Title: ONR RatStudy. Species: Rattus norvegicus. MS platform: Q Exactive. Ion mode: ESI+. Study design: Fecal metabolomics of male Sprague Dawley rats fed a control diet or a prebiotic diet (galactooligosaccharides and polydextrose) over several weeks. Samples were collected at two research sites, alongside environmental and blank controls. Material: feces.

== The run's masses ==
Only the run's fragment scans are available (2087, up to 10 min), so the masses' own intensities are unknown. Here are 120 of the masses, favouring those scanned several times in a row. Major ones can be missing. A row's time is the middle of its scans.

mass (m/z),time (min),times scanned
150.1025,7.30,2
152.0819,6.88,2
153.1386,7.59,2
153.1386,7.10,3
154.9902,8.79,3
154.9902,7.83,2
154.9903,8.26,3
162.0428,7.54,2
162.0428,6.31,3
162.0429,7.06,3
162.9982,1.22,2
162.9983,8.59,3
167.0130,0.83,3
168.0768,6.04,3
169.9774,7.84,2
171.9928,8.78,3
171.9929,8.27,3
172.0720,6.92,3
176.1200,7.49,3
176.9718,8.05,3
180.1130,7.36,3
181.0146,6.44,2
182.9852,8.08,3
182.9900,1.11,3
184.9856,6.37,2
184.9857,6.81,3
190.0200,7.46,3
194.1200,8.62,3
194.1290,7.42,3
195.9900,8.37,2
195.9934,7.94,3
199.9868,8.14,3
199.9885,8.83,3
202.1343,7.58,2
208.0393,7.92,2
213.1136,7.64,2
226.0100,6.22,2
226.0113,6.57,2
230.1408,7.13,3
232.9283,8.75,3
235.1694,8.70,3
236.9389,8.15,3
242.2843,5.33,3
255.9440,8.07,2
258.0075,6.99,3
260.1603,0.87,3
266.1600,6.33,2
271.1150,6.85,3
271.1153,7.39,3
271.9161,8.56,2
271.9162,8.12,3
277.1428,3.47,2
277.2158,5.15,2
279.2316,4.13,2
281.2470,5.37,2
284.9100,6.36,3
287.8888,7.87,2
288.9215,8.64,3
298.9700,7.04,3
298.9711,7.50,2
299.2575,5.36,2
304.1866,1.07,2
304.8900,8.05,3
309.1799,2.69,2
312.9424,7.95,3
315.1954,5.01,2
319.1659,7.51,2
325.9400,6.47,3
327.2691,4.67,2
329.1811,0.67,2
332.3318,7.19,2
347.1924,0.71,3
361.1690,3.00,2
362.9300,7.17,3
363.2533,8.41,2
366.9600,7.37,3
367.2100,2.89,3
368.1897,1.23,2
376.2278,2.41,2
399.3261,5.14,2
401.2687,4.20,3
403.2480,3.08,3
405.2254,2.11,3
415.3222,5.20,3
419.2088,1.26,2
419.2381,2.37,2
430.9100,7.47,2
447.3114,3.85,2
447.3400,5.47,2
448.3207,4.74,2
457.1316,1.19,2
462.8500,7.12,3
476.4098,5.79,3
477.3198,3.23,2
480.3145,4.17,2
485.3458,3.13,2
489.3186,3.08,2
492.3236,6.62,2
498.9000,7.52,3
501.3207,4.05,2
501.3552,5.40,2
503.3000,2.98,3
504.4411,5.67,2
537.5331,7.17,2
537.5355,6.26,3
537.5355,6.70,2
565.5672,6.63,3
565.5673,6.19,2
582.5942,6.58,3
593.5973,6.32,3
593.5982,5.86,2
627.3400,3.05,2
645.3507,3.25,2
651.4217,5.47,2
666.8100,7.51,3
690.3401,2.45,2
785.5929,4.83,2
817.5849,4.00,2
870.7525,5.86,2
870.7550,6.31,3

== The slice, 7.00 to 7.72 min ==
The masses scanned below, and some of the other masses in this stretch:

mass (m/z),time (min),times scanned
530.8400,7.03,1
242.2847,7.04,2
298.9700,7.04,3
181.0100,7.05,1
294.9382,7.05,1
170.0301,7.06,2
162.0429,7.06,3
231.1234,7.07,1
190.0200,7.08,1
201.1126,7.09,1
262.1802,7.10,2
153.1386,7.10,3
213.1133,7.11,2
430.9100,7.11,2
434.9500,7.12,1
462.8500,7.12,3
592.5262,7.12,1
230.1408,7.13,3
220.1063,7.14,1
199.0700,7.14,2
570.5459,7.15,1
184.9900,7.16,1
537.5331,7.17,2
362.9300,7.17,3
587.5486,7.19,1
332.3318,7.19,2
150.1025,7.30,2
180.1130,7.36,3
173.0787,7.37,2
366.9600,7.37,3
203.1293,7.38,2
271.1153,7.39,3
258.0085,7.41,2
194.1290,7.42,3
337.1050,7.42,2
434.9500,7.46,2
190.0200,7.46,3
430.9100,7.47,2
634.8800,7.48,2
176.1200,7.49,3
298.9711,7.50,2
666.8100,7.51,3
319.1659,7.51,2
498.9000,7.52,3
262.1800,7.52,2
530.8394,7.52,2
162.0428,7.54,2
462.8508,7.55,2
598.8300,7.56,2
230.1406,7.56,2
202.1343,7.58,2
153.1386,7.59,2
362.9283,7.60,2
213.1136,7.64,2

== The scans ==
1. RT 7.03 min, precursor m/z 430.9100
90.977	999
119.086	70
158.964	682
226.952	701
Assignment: Reads as salt cluster ion.

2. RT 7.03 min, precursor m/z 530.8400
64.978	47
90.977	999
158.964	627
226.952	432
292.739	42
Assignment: Probably not a sample metabolite as such: salt cluster ion, C5H9O12Cl2Na7K+.

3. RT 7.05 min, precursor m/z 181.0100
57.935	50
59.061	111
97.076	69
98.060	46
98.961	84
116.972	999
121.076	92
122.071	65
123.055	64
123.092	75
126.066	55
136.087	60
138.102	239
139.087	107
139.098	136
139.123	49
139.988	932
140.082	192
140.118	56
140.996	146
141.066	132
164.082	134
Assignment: Reads as inorganic or metal-containing ion. A better scan would help confirm this.

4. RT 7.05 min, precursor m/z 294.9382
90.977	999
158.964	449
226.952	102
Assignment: Reads as salt cluster ion.

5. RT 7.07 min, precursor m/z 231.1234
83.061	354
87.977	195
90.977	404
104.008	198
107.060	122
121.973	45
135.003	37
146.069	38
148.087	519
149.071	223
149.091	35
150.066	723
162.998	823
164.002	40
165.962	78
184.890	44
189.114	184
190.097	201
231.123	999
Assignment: Ion formula probably C12H15N4O+. The call may need more than this one scan.
Assigned peaks: 83.061 = C4H7N2+; 107.060 = C6H7N2+; 148.087 = C8H10N3+ (C4H5NO lost); 149.071 = C8H9N2O+ (C4H6N2 lost); 150.066 = C7H8N3O+ (C5H7N lost); 189.114 = C10H13N4+ (C2H2O lost); 190.097 = C10H12N3O+ (C2H3N lost); 231.123 = C12H15N4O+ precursor

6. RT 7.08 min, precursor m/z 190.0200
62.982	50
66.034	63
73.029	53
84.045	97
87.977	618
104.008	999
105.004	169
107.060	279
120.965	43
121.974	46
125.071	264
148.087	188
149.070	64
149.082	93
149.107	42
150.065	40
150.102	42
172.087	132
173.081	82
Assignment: No confident match or formula.

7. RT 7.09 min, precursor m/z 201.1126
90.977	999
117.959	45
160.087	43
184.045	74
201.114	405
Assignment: Ion formula probably C11H13N4+. The call may need more than this one scan. Some main peaks are unassigned, so the spectrum may be mixed.

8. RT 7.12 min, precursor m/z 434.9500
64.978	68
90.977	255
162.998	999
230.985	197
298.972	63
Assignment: Reads as inorganic or metal-containing ion.

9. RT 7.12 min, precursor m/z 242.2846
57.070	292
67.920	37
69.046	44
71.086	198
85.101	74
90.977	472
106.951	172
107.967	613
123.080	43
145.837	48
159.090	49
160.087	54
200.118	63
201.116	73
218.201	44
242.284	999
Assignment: Composition C16H36N+; not identified further. Possibly formed in the source.

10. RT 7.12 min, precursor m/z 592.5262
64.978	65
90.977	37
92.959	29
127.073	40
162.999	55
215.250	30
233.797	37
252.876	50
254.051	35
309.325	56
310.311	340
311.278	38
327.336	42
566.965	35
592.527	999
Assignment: Composition C35H71NNaO4+; not identified further. This ion alone may not settle the call.

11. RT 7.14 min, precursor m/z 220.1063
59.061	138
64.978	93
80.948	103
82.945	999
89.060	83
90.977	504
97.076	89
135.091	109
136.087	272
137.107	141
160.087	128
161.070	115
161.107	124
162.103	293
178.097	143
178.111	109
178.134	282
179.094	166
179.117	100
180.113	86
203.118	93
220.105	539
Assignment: Precursor loses C2H2O to 178.097. Fragments with one fitting formula: 161.107 C10H13N2+, 137.107 C8H13N2+, 97.076 C5H9N2+, 89.060 C4H9O2+, 59.061 C2H7N2+.

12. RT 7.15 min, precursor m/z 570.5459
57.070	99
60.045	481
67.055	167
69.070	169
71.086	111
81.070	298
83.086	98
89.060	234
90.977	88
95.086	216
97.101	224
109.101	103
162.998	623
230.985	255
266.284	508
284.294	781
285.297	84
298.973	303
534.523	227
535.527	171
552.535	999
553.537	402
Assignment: A weak lead: Cer 35:0;O3, C35H71NO4, [M+H]+.
Assigned peaks: 57.070 = C4H9+; 60.045 = C2H6NO+; 67.055 = C5H7+; 69.070 = C5H9+; 71.086 = C5H11+; 81.070 = C6H9+; 83.086 = C6H11+; 95.086 = C7H11+; 97.101 = C7H13+; 109.101 = C8H13+; 266.284 = C18H36N+; 284.294 = C18H38NO+; 534.523 = C35H68NO2+ (2 H2O lost); 552.535 = C35H70NO3+ (H2O lost)

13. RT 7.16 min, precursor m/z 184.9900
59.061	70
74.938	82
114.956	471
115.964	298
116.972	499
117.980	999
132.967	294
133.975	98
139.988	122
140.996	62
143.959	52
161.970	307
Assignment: Reads as inorganic or metal-containing ion.

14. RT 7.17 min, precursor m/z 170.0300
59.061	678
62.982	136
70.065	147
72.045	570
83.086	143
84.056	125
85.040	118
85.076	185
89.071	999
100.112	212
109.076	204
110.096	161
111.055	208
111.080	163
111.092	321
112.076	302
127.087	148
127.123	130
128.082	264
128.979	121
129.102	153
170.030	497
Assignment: No annotation.

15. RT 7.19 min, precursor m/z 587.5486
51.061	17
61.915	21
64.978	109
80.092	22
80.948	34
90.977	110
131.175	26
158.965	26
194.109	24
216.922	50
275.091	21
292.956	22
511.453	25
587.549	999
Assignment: Reads as inorganic or metal-containing ion.

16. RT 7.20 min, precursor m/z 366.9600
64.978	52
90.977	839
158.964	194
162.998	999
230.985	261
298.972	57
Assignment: Reads as inorganic or metal-containing ion.

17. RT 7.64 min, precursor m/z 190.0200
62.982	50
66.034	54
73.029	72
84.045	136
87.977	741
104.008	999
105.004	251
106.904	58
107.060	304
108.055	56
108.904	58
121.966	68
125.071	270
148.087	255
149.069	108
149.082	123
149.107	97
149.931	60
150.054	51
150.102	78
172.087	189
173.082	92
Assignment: No annotation.

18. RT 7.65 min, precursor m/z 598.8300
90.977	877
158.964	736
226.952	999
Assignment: Reads as inorganic or metal-containing ion.

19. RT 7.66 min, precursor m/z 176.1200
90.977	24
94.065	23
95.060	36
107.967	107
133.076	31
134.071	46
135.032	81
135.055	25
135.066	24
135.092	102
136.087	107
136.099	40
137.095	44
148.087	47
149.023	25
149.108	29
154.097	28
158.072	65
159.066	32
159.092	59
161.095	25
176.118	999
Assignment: Ion formula probably C10H14N3+.
Assigned peaks: 94.065 = C6H8N+ (C4H6N2 lost); 95.060 = C5H7N2+ (C5H7N lost); 133.076 = C8H9N2+ (C2H5N lost); 134.071 = C7H8N3+ (C3H6 lost); 135.092 = C8H11N2+ (C2H3N lost); 136.087 = C7H10N3+ (C3H4 lost); 136.099 = C8H12N2+•; 137.095 = C7H11N3+•; 148.087 = C8H10N3+ (C2H4 lost); 149.108 = C9H13N2+ (HCN lost); 159.092 = C10H11N2+ (NH3 lost); 161.095 = C9H11N3+•; 176.118 = C10H14N3+ precursor

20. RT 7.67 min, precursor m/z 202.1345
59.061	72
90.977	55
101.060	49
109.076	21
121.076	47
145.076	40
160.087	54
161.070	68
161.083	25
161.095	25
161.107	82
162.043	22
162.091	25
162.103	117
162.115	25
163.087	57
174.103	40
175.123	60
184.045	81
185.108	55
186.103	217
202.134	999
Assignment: Ion formula probably C12H16N3+.
Assigned peaks: 59.061 = C2H7N2+; 109.076 = C6H9N2+ (C6H7N lost); 121.076 = C7H9N2+ (C5H7N lost); 145.076 = C9H9N2+ (C3H7N lost); 160.087 = C9H10N3+ (C3H6 lost); 161.095 = C9H11N3+•; 161.107 = C10H13N2+ (C2H3N lost); 162.103 = C9H12N3+ (C3H4 lost); 162.115 = C10H14N2+•; 174.103 = C10H12N3+ (C2H4 lost); 175.123 = C11H15N2+ (HCN lost); 185.108 = C12H13N2+ (NH3 lost); 186.103 = C11H12N3+ (CH4 lost); 202.134 = C12H16N3+ precursor

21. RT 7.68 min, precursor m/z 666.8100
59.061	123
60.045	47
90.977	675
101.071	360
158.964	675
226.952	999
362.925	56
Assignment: Reads as inorganic or metal-containing ion.

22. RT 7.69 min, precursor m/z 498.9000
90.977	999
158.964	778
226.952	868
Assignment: Reads as salt cluster ion.

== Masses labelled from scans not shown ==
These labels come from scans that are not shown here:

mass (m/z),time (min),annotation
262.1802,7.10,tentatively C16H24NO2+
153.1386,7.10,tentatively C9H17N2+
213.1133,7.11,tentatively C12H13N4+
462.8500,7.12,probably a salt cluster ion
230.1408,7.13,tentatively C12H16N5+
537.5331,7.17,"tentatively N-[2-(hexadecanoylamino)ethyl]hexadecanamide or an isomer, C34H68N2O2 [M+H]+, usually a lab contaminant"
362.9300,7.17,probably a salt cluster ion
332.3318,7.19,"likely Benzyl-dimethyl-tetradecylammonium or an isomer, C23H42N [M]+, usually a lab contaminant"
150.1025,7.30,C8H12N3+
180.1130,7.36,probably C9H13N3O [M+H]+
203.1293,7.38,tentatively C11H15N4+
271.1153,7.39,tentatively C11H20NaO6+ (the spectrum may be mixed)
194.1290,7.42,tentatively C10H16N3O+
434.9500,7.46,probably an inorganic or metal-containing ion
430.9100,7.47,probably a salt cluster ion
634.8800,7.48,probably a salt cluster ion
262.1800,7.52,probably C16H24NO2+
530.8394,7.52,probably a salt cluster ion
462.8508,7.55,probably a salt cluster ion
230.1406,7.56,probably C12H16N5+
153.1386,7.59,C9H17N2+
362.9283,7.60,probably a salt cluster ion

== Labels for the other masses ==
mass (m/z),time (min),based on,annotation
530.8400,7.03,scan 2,probably a salt cluster ion
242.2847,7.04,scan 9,probably C16H36N+
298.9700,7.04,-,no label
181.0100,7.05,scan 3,probably an inorganic or metal-containing ion
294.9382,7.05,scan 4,probably a salt cluster ion
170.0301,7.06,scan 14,no label
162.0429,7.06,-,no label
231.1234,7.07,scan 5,tentatively C12H15N4O+
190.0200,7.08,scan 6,no label
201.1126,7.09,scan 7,tentatively C11H13N4+ (the spectrum may be mixed)
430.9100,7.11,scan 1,probably a salt cluster ion
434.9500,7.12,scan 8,probably an inorganic or metal-containing ion
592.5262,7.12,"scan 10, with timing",probably [M+Na]+ of the molecule that gives 570.5459 (tentatively Cer 35:0;O3)
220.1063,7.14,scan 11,no label
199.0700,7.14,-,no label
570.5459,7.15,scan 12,"tentatively Cer 35:0;O3, C35H71NO4 [M+H]+"
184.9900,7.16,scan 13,probably an inorganic or metal-containing ion
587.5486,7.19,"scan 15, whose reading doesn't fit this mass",no label
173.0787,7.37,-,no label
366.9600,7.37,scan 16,probably an inorganic or metal-containing ion
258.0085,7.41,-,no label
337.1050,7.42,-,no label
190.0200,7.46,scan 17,no label
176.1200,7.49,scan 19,tentatively C10H14N3+
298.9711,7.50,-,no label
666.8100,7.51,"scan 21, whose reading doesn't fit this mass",no label
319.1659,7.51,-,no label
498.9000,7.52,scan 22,probably a salt cluster ion
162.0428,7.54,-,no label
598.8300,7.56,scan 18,probably an inorganic or metal-containing ion
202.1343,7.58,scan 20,tentatively C12H16N3+
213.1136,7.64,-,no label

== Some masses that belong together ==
- At 7.15 min, 2 masses probably come from one molecule, tentatively Cer 35:0;O3 (C35H71NO4): 570.5459 [M+H]+ and 592.5262 [M+Na]+.